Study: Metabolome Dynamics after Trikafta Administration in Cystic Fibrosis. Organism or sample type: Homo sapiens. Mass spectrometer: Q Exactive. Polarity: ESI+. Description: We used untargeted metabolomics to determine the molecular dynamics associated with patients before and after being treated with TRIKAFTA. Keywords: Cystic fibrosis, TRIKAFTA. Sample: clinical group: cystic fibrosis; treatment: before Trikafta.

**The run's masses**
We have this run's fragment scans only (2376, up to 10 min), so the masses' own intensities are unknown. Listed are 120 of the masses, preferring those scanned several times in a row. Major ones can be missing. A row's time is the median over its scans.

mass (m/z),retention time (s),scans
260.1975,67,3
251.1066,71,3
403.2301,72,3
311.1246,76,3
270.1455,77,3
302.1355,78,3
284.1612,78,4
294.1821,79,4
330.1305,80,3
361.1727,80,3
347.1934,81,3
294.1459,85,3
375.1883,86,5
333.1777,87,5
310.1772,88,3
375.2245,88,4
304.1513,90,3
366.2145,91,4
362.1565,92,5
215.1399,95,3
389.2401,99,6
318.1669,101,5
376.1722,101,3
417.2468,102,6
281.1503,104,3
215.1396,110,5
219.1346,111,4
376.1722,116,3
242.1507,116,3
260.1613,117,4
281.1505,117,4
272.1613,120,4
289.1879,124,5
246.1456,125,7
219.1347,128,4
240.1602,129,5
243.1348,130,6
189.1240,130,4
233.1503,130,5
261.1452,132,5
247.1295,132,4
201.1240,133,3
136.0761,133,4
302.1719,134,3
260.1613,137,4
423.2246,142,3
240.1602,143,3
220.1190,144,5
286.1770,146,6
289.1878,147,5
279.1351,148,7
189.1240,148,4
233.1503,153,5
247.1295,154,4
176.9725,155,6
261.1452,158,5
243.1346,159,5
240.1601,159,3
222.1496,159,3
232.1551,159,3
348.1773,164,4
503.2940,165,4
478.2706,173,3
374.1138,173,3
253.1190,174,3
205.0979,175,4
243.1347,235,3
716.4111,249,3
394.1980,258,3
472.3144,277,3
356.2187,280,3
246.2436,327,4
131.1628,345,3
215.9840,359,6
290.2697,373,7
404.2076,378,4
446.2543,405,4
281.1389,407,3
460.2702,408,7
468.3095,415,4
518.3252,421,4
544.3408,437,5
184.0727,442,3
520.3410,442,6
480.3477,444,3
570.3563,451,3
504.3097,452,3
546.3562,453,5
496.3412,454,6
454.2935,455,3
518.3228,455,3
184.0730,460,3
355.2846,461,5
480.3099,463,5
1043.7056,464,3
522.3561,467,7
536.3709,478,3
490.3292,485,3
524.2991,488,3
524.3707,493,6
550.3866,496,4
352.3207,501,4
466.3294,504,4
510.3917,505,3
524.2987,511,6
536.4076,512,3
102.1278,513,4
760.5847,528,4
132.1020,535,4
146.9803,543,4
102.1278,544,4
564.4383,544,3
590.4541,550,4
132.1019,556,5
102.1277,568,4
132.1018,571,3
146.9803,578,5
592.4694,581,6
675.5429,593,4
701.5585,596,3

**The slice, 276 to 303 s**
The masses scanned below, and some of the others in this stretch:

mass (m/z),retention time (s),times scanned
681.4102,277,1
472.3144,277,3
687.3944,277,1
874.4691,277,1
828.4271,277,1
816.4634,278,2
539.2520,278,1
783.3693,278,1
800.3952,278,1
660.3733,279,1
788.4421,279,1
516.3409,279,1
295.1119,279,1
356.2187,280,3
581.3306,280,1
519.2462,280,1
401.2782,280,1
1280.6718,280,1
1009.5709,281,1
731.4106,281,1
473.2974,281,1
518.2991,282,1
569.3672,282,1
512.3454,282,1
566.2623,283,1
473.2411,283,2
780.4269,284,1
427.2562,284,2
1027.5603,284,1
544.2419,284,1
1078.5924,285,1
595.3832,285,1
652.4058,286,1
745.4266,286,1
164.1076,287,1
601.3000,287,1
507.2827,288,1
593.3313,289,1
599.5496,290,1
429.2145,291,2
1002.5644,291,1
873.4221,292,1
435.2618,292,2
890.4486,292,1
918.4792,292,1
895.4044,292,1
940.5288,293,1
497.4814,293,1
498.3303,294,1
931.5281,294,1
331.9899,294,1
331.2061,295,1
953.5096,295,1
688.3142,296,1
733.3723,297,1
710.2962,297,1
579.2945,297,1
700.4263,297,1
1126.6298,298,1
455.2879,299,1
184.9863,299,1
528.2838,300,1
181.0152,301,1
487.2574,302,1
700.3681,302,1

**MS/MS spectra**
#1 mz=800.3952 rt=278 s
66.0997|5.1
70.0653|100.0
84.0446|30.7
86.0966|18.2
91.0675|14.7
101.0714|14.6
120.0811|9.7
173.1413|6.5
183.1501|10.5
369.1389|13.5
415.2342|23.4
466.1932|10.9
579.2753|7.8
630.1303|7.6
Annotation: Ion formula probably C37H54N9O11+. Another ion of the same compound would help confirm this.
Peak formulas, by exact mass: 70.0653 C4H8N+; 84.0446 C4H6NO+; 86.0966 C5H12N+; 101.0714 C4H9N2O+; 120.0811 C8H10N+; 183.1501 C10H19N2O+

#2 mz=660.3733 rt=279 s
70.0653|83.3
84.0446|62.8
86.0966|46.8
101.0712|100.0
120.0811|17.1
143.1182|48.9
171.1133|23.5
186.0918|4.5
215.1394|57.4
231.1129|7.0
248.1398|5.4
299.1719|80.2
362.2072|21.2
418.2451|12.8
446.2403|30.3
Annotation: Likely formula C32H49N7O8 ([M+H]+, ion C32H50N7O8+). Likely class: Polypeptides.
Possible structures for C32H49N7O8 [M+H]+ (probability): 15% CC(C)CC(NC(=O)CN)C(=O)NC(CCC(N)=O)C(=O)NC(Cc1ccccc1)C(=O)N1CCCC1C(=O)NC(C(=O)O)C(C)C (in silico); 85% other
Peak formulas, by exact mass: 70.0653 C4H8N+; 84.0446 C4H6NO+; 86.0966 C5H12N+; 101.0712 C4H9N2O+; 120.0811 C8H10N+; 143.1182 C7H15N2O+; 171.1133 C8H15N2O2+; 186.0918 C12H12NO+; 215.1394 C10H19N2O3+; 231.1129 C13H15N2O2+; 248.1398 C13H18N3O2+; 362.2072 C19H28N3O4+; 446.2403 C22H32N5O5+

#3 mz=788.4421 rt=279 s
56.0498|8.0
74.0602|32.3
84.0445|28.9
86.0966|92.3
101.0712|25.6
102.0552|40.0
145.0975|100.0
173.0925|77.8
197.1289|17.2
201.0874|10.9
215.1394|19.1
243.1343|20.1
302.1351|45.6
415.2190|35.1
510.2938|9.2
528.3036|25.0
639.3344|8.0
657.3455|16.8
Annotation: Likely formula C35H61N7O13 ([M+H]+, ion C35H62N7O13+). Likely class: Carboxylic acids and derivatives.
Peak formulas, by exact mass: 56.0498 C3H6N+; 74.0602 C3H8NO+; 84.0445 C4H6NO+; 86.0966 C5H12N+; 101.0712 C4H9N2O+; 102.0552 C4H8NO2+; 145.0975 C6H13N2O2+; 173.0925 C7H13N2O3+; 197.1289 C10H17N2O2+; 201.0874 C8H13N2O4+; 215.1394 C10H19N2O3+; 243.1343 C11H19N2O4+; 639.3344 C29H47N6O10+

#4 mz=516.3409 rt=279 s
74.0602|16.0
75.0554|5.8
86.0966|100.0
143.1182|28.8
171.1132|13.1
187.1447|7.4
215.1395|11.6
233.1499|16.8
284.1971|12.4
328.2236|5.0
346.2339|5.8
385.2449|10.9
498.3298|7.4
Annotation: Likely formula C24H45N5O7 ([M+H]+, ion C24H46N5O7+). Likely class: Carboxylic acids and derivatives.
Peak formulas, by exact mass: 74.0602 C3H8NO+; 75.0554 C2H7N2O+; 86.0966 C5H12N+; 143.1182 C7H15N2O+; 171.1132 C8H15N2O2+; 187.1447 C9H19N2O2+; 215.1395 C10H19N2O3+; 233.1499 C10H21N2O4+; 284.1971 C14H26N3O3+; 328.2236 C16H30N3O4+; 346.2339 C16H32N3O5+; 385.2449 C18H33N4O5+; 498.3298 C24H44N5O6+ (H2O lost)

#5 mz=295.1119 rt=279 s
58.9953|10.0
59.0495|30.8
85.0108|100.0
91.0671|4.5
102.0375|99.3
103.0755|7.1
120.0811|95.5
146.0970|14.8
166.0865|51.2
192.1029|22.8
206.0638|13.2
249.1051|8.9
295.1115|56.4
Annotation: Likely formula C14H18N2O3S ([M+H]+, ion C14H19N2O3S+). Likely class: Carboxylic acids and derivatives.
Possible structures for C14H18N2O3S [M+H]+ (probability): 20% CC1NC(C(=O)NC(Cc2ccccc2)C(=O)O)CS1; 80% other
Peak formulas, by exact mass: 58.9953 C2H3S+; 59.0495 C3H7O+; 85.0108 C4H5S+; 102.0375 C4H8NS+; 103.0755 C5H11O2+; 120.0811 C8H10N+; 146.0970 C10H12N+; 166.0865 C9H12NO2+; 192.1029 C11H14NO2+; 206.0638 C11H12NOS+ (C3H7NO2 lost); 249.1051 C13H17N2OS+ (CH2O2 lost); 295.1115 C14H19N2O3S+ precursor

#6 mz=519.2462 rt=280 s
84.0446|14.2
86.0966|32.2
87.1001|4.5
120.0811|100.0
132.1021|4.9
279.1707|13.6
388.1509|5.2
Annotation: Likely formula C25H34N4O8 ([M+H]+, ion C25H35N4O8+). Likely class: Polypeptides.
Possible structures for C25H34N4O8 [M+H]+ (probability): 17% CC(C)CC(NC(=O)C(Cc1ccccc1)NC(=O)C(CCC(=O)O)NC(=O)C1CCC(=O)N1)C(=O)O (in silico); 83% other
Peak formulas, by exact mass: 84.0446 C4H6NO+; 86.0966 C5H12N+; 120.0811 C8H10N+; 132.1021 C6H14NO2+; 279.1707 C15H23N2O3+; 388.1509 C19H22N3O6+

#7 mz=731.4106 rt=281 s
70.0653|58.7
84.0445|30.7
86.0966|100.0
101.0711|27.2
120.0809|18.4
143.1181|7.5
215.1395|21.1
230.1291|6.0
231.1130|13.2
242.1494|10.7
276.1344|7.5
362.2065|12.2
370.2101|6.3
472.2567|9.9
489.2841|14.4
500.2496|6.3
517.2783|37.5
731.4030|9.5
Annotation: Likely formula C35H54N8O9 ([M+H]+, ion C35H55N8O9+). Likely class: Polypeptides.
Peak formulas, by exact mass: 70.0653 C4H8N+; 84.0445 C4H6NO+; 86.0966 C5H12N+; 101.0711 C4H9N2O+; 120.0809 C8H10N+; 143.1181 C7H15N2O+; 215.1395 C10H19N2O3+; 230.1291 C13H16N3O+; 231.1130 C13H15N2O2+; 242.1494 C11H20N3O3+; 276.1344 C14H18N3O3+; 370.2101 C16H28N5O5+; 731.4030 C35H55N8O9+ precursor

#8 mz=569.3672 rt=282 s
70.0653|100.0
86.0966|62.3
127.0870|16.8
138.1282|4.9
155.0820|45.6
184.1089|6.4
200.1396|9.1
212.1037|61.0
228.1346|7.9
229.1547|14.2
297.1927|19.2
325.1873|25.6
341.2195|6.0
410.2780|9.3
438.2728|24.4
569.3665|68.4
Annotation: Likely formula C27H48N6O7 ([M+H]+, ion C27H49N6O7+). Likely class: Polypeptides.
Peak formulas, by exact mass: 70.0653 C4H8N+; 86.0966 C5H12N+; 127.0870 C6H11N2O+; 138.1282 C9H16N+; 155.0820 C7H11N2O2+; 184.1089 C8H14N3O2+; 200.1396 C9H18N3O2+; 212.1037 C9H14N3O3+; 228.1346 C10H18N3O3+; 229.1547 C11H21N2O3+; 325.1873 C15H25N4O4+; 341.2195 C16H29N4O4+; 410.2780 C20H36N5O4+; 438.2728 C21H36N5O5+; 569.3665 C27H49N6O7+ precursor

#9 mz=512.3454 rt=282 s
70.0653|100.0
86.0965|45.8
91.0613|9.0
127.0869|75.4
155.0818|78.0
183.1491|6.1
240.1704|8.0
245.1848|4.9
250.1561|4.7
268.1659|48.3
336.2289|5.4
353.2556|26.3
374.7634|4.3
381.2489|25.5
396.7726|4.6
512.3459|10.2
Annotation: Likely formula C25H45N5O6 ([M+H]+, ion C25H46N5O6+). Likely class: Polypeptides.
Peak formulas, by exact mass: 70.0653 C4H8N+; 86.0965 C5H12N+; 127.0869 C6H11N2O+; 155.0818 C7H11N2O2+; 183.1491 C10H19N2O+; 240.1704 C12H22N3O2+; 250.1561 C13H20N3O2+; 268.1659 C13H22N3O3+; 336.2289 C18H30N3O3+; 353.2556 C18H33N4O3+; 381.2489 C19H33N4O4+; 512.3459 C25H46N5O6+ precursor

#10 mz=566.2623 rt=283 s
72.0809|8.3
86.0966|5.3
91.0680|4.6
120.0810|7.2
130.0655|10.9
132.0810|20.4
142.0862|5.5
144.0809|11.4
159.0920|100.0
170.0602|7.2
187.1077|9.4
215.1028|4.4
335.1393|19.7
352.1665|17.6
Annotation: Likely formula C29H35N5O7 ([M+H]+, ion C29H36N5O7+). Likely class: Polypeptides.
Possible structures for C29H35N5O7 [M+H]+ (probability): 13% CC(C)C(NC(=O)C(N)CC(=O)O)C(=O)NC(Cc1c[nH]c2ccccc12)C(=O)NC(Cc1ccccc1)C(=O)O (in silico); 5% CC(C)C(N)C(=O)NC(CC(=O)O)C(=O)NC(Cc1c[nH]c2ccccc12)C(=O)NC(Cc1ccccc1)C(=O)O (in silico); 82% other
Peak formulas, by exact mass: 72.0809 C4H10N+; 86.0966 C5H12N+; 120.0810 C8H10N+; 130.0655 C9H8N+; 132.0810 C9H10N+; 142.0862 C7H12NO2+; 144.0809 C10H10N+; 159.0920 C10H11N2+; 170.0602 C11H8NO+; 187.1077 C8H15N2O3+; 215.1028 C9H15N2O4+; 335.1393 C20H19N2O3+; 352.1665 C20H22N3O3+

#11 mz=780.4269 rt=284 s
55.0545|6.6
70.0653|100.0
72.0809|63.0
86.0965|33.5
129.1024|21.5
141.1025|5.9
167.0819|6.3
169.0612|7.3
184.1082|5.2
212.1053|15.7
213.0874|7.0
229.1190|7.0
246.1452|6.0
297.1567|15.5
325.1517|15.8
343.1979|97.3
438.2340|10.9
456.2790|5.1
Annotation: Likely formula C35H57N9O11 ([M+H]+, ion C35H58N9O11+). Likely class: Polypeptides.
Peak formulas, by exact mass: 55.0545 C4H7+; 70.0653 C4H8N+; 72.0809 C4H10N+; 86.0965 C5H12N+; 129.1024 C6H13N2O+; 141.1025 C7H13N2O+; 167.0819 C8H11N2O2+; 169.0612 C7H9N2O3+; 184.1082 C8H14N3O2+; 213.0874 C9H13N2O4+; 246.1452 C10H20N3O4+

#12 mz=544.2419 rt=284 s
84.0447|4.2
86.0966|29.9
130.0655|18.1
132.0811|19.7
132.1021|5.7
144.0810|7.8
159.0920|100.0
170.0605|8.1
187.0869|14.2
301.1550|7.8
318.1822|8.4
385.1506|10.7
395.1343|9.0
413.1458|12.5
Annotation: Likely formula C26H33N5O8 ([M+H]+, ion C26H34N5O8+). Likely class: Polypeptides.
Peak formulas, by exact mass: 84.0447 C4H6NO+; 86.0966 C5H12N+; 130.0655 C9H8N+; 132.0811 C9H10N+; 132.1021 C6H14NO2+; 144.0810 C10H10N+; 159.0920 C10H11N2+; 170.0605 C11H8NO+; 187.0869 C11H11N2O+; 301.1550 C17H21N2O3+; 318.1822 C17H24N3O3+; 385.1506 C19H21N4O5+; 395.1343 C20H19N4O5+; 413.1458 C20H21N4O6+

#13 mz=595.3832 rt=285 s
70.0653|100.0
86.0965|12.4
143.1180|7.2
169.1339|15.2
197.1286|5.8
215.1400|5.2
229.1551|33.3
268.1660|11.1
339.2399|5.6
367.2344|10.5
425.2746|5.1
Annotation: Likely formula C29H50N6O7 ([M+H]+, ion C29H51N6O7+).
Peak formulas, by exact mass: 70.0653 C4H8N+; 86.0965 C5H12N+; 143.1180 C7H15N2O+; 169.1339 C9H17N2O+; 197.1286 C10H17N2O2+; 215.1400 C10H19N2O3+; 229.1551 C11H21N2O3+; 268.1660 C13H22N3O3+; 367.2344 C18H31N4O4+

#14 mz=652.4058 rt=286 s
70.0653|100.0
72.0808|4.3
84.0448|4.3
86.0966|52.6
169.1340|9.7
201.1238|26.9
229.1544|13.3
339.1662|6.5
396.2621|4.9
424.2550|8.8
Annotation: Likely formula C31H53N7O8 ([M+H]+, ion C31H54N7O8+).
Peak formulas, by exact mass: 70.0653 C4H8N+; 72.0808 C4H10N+; 84.0448 C4H6NO+; 86.0966 C5H12N+; 169.1340 C9H17N2O+; 201.1238 C9H17N2O3+; 229.1544 C11H21N2O3+; 339.1662 C15H23N4O5+; 424.2550 C20H34N5O5+

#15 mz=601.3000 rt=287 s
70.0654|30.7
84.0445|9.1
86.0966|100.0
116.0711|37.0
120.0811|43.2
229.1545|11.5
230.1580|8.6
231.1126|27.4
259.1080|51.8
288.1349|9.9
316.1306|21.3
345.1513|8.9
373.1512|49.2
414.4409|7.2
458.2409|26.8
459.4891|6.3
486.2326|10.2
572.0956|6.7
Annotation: By mass alone: 120.0811 C8H10N+, 116.0711 C5H10NO2+, 86.0966 C5H12N+, 84.0445 C4H6NO+, 70.0654 C4H8N+. Often a marker: 120.0811 (phenylalanine immonium), 86.0966 (leucine or isoleucine immonium), 70.0654 (proline immonium); isomers are possible.

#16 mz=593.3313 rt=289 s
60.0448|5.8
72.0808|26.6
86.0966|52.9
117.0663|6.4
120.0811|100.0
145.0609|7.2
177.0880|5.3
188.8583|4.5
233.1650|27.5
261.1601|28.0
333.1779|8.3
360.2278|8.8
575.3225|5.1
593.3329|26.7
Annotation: Ion formula probably C28H45N6O8+.
Possible structures for C28H44N6O8 [M+H]+ (probability): 7% CCC(C)C(NC(=O)C(N)Cc1ccccc1)C(=O)NC(C(=O)NCC(=O)NC(C)C(=O)NC(CO)C(=O)O)C(C)C (in silico); 3% CC(C)CC(NC(=O)C(Cc1ccccc1)NC(=O)C(CO)NC(=O)C(N)C(C)C)C(=O)NC(CCC(N)=O)C(=O)O; 90% other
Peak formulas, by exact mass: 60.0448 C2H6NO+; 72.0808 C4H10N+; 86.0966 C5H12N+; 117.0663 C4H9N2O2+; 120.0811 C8H10N+; 145.0609 C5H9N2O3+; 233.1650 C14H21N2O+; 261.1601 C15H21N2O2+; 333.1779 C13H25N4O6+; 360.2278 C20H30N3O3+; 575.3225 C28H43N6O7+ (H2O lost); 593.3329 C28H45N6O8+ precursor

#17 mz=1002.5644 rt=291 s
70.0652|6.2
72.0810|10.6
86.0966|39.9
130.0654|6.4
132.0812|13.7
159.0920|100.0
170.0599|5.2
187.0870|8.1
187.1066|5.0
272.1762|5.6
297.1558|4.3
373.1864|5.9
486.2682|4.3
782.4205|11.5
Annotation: [M+H]+ of C47H75N11O13; a weak lead is CCC(C)C(NC(=O)C(Cc1c[nH]c2ccccc12)NC(=O)C(C)NC(=O)C(CC(C)C)NC(=O)C(CC(C)C)NC(=O)C(N)CO)C(=O)NC(C(=O)NC(CCC(N)=O)C(=O)NC(C)C(=O)O)C(C)O or something close to it.
Peak formulas, by exact mass: 70.0652 C4H8N+; 72.0810 C4H10N+; 86.0966 C5H12N+; 130.0654 C9H8N+; 132.0812 C9H10N+; 159.0920 C10H11N2+; 170.0599 C11H8NO+; 187.0870 C11H11N2O+; 272.1762 C16H22N3O+

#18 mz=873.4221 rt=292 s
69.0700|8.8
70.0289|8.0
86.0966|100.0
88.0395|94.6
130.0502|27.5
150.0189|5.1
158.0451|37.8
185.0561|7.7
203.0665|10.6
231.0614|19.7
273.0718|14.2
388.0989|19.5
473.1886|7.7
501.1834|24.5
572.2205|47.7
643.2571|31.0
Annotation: By mass alone: 130.0502 C5H8NO3+, 88.0395 C3H6NO2+, 86.0966 C5H12N+, 70.0289 C3H4NO+, 69.0700 C5H9+. Often a marker: 86.0966 (leucine or isoleucine immonium); isomers are possible.

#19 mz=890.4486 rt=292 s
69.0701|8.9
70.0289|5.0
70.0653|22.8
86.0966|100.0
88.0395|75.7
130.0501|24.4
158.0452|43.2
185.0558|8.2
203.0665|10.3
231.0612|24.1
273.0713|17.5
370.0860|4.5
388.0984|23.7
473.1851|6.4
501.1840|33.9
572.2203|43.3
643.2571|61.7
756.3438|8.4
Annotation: Ion formula probably C37H64N9O16+.
Peak formulas, by exact mass: 69.0701 C5H9+; 70.0289 C3H4NO+; 70.0653 C4H8N+; 86.0966 C5H12N+; 88.0395 C3H6NO2+; 130.0501 C5H8NO3+; 158.0452 C6H8NO4+; 185.0558 C7H9N2O4+; 203.0665 C7H11N2O5+; 231.0612 C8H11N2O6+

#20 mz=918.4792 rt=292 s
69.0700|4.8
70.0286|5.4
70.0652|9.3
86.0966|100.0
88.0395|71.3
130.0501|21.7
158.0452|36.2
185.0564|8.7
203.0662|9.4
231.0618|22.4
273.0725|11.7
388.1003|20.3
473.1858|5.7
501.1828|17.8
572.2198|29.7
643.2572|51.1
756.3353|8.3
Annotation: Ion formula probably C39H68N9O16+.
Peak formulas, by exact mass: 69.0700 C5H9+; 70.0286 C3H4NO+; 70.0652 C4H8N+; 86.0966 C5H12N+; 88.0395 C3H6NO2+; 130.0501 C5H8NO3+; 158.0452 C6H8NO4+; 203.0662 C7H11N2O5+

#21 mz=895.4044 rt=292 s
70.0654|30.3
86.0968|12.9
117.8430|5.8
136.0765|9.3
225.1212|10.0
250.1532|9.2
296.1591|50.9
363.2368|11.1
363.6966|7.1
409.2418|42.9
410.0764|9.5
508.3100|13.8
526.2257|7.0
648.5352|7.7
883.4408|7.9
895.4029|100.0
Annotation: By mass alone: 136.0765 C8H10NO+, 86.0968 C5H12N+, 70.0654 C4H8N+. Often a marker: 136.0765 (tyrosine immonium), 86.0968 (leucine or isoleucine immonium), 70.0654 (proline immonium); isomers are possible.

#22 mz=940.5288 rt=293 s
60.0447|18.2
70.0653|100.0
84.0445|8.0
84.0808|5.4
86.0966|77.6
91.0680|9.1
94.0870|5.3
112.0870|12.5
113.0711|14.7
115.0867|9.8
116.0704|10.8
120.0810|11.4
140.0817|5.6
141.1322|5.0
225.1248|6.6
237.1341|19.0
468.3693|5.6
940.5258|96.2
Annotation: Ion formula probably C39H83NNaO22+. Another ion of the same compound would help confirm this.
Peak formulas, by exact mass: 60.0447 C2H6NO+; 70.0653 C4H8N+; 84.0445 C4H6NO+; 84.0808 C5H10N+; 86.0966 C5H12N+; 116.0704 C5H10NO2+; 120.0810 C8H10N+; 237.1341 C10H21O6+; 940.5258 C39H83NNaO22+ precursor

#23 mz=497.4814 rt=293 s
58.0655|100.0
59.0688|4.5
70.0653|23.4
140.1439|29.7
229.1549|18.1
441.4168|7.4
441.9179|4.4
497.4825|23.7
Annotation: Ranked ion formulas (unconfirmed): C34H61N2+ 0.20. By mass alone: 140.1439 C9H18N+, 70.0653 C4H8N+, 58.0655 C3H8N+. Often a marker: 70.0653 (proline immonium); isomers are possible.

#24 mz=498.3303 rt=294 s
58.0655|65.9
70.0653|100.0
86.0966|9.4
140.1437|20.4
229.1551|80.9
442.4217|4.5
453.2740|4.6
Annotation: Likely formula C24H43N5O6 ([M+H]+, ion C24H44N5O6+). Likely class: Polypeptides. A better scan would help confirm this.
Peak formulas, by exact mass: 58.0655 C3H8N+; 70.0653 C4H8N+; 86.0966 C5H12N+; 140.1437 C9H18N+; 229.1551 C11H21N2O3+; 453.2740 C22H37N4O6+ (C2H7N lost)

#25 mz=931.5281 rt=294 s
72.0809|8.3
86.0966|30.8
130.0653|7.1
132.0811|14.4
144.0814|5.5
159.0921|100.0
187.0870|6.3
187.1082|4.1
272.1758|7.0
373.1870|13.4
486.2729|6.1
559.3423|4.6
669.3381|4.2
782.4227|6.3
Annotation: Likely formula C44H70N10O12 ([M+H]+, ion C44H71N10O12+).
Possible structures for C44H70N10O12 [M+H]+ (probability): 17% CC(C)CC(NC(=O)C(CC(C)C)NC(=O)C(CO)NC(=O)CNC(=O)CNC(=O)C(CC(C)C)NC(=O)C(Cc1c[nH]c2ccccc12)NC(=O)C(NC(=O)C(N)CO)C(C)C)C(=O)O; 83% other
Peak formulas, by exact mass: 72.0809 C4H10N+; 86.0966 C5H12N+; 130.0653 C9H8N+; 132.0811 C9H10N+; 144.0814 C10H10N+; 159.0921 C10H11N2+; 187.0870 C11H11N2O+; 187.1082 C8H15N2O3+; 272.1758 C16H22N3O+

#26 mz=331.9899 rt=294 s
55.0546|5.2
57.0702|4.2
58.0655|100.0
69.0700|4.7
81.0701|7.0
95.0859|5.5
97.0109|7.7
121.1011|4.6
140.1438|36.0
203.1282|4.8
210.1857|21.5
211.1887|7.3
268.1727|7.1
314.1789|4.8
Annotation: By mass alone: 95.0859 C7H11+, 81.0701 C6H9+, 58.0655 C3H8N+, 55.0546 C4H7+.

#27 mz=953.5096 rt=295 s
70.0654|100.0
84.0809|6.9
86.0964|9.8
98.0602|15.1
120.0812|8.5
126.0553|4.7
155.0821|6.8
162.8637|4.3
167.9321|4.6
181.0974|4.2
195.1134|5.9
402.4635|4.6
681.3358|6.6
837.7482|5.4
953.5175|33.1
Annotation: Comes out with scan 25, and together they fit one molecule, C44H70N10O12, as [M+H]+ there and [M+Na]+ here. The ion is then C44H70N10NaO12+.
Peak formulas, by exact mass: 70.0654 C4H8N+; 84.0809 C5H10N+; 86.0964 C5H12N+; 98.0602 C5H8NO+; 120.0812 C8H10N+; 126.0553 C6H8NO2+; 155.0821 C7H11N2O2+; 181.0974 C9H13N2O2+; 195.1134 C10H15N2O2+; 953.5175 C44H70N10NaO12+ precursor

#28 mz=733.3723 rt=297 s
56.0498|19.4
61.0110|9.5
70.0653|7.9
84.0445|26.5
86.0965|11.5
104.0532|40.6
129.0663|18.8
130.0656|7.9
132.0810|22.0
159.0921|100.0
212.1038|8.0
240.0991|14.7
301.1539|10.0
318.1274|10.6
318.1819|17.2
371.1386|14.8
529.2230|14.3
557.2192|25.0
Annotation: Ion formula probably C34H53N8O8S+.
Peak formulas, by exact mass: 56.0498 C3H6N+; 61.0110 C2H5S+; 70.0653 C4H8N+; 84.0445 C4H6NO+; 86.0965 C5H12N+; 104.0532 C4H10NS+; 129.0663 C5H9N2O2+; 130.0656 C9H8N+; 132.0810 C9H10N+; 159.0921 C10H11N2+; 212.1038 C9H14N3O3+; 318.1819 C17H24N3O3+; 529.2230 C25H33N6O5S+

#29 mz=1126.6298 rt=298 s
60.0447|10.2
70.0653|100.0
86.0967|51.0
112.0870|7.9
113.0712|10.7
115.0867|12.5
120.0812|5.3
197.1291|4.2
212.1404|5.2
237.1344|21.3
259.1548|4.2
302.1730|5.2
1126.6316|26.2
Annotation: By mass alone: 120.0812 C8H10N+, 115.0867 C5H11N2O+, 113.0712 C5H9N2O+, 112.0870 C5H10N3+, 86.0967 C5H12N+, 70.0653 C4H8N+, 60.0447 C2H6NO+. Often a marker: 86.0967 (leucine or isoleucine immonium), 70.0653 (proline immonium); isomers are possible.

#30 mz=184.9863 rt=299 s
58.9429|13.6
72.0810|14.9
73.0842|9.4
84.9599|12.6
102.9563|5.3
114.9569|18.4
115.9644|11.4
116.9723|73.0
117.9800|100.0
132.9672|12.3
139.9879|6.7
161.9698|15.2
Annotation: Likely inorganic or metal-containing ion.

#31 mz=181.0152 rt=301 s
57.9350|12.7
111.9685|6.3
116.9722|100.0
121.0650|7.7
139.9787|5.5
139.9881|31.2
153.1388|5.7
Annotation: Likely inorganic or metal-containing ion.

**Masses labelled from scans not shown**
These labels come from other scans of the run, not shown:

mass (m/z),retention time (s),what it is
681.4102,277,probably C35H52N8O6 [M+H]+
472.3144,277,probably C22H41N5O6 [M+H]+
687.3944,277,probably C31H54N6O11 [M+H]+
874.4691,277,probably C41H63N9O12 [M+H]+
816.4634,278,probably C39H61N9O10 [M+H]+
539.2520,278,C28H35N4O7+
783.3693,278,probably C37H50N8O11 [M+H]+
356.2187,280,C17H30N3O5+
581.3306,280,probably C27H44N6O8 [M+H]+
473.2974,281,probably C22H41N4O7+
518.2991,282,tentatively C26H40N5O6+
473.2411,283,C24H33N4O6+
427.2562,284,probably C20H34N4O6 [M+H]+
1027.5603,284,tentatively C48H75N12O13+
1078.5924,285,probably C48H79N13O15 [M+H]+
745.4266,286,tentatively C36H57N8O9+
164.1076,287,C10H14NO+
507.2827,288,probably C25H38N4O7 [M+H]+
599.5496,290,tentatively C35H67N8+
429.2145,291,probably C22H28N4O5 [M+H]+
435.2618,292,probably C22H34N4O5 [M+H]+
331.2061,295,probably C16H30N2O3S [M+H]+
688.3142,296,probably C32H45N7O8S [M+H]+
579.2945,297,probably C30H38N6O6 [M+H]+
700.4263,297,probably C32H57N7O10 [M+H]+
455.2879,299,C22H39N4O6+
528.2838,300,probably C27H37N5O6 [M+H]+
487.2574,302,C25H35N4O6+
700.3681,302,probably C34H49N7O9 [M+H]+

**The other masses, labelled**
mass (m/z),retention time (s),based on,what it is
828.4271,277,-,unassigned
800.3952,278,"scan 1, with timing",probably [M+NH4]+ of the molecule that gives 783.3693 (C37H50N8O11)
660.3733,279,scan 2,probably C32H49N7O8 [M+H]+
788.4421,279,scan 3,probably C35H61N7O13 [M+H]+
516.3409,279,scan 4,probably C24H45N5O7 [M+H]+
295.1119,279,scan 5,probably C14H18N2O3S [M+H]+
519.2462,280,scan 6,probably C25H34N4O8 [M+H]+
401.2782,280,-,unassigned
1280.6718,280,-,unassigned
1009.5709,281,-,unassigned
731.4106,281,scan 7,probably C35H54N8O9 [M+H]+
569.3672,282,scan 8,probably C27H48N6O7 [M+H]+
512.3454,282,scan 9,probably C25H45N5O6 [M+H]+
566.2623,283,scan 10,probably C29H35N5O7 [M+H]+
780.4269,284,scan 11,probably C35H57N9O11 [M+H]+
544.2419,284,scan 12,probably C26H33N5O8 [M+H]+
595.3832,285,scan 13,probably C29H50N6O7 [M+H]+
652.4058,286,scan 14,probably C31H53N7O8 [M+H]+
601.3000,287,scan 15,unassigned
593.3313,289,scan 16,tentatively C28H45N6O8+
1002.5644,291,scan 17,"tentatively CCC(C)C(NC(=O)C(Cc1c[nH]c2ccccc12)NC(=O)C(C)NC(=O)C(CC(C)C)NC(=O)C(CC(C)C)NC(=O)C(N)CO)C(=O)NC(C(=O)NC(CCC(N)=O)C(=O)NC(C)C(=O)O)C(C)O or an isomer, C47H75N11O13 [M+H]+"
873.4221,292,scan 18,unassigned
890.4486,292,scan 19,tentatively C37H64N9O16+
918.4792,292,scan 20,tentatively C39H68N9O16+
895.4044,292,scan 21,unassigned
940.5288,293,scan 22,tentatively C39H83NNaO22+
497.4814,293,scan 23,unassigned
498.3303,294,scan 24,probably C24H43N5O6 [M+H]+
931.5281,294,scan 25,probably C44H70N10O12 [M+H]+
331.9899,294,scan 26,unassigned
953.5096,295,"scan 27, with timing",probably [M+Na]+ of the molecule that gives 931.5281 (C44H70N10O12)
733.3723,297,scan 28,tentatively C34H53N8O8S+
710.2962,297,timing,probably [M+Na]+ of the molecule that gives 688.3142 (C32H45N7O8S)
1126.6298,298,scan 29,unassigned
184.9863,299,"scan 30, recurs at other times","probably an inorganic or metal-containing ion (perhaps background, or a peak's tail)"
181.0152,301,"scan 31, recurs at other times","probably an inorganic or metal-containing ion (perhaps background, or a peak's tail)"

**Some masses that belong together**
- At 278 s, 2 masses probably come from one molecule, C37H50N8O11: 783.3693 [M+H]+ and 800.3952 [M+NH4]+.
- At 294 s, 2 masses probably come from one molecule, C44H70N10O12: 931.5281 [M+H]+ and 953.5096 [M+Na]+.
- At 296 s, 2 masses probably come from one molecule, C32H45N7O8S: 688.3142 [M+H]+ and 710.2962 [M+Na]+.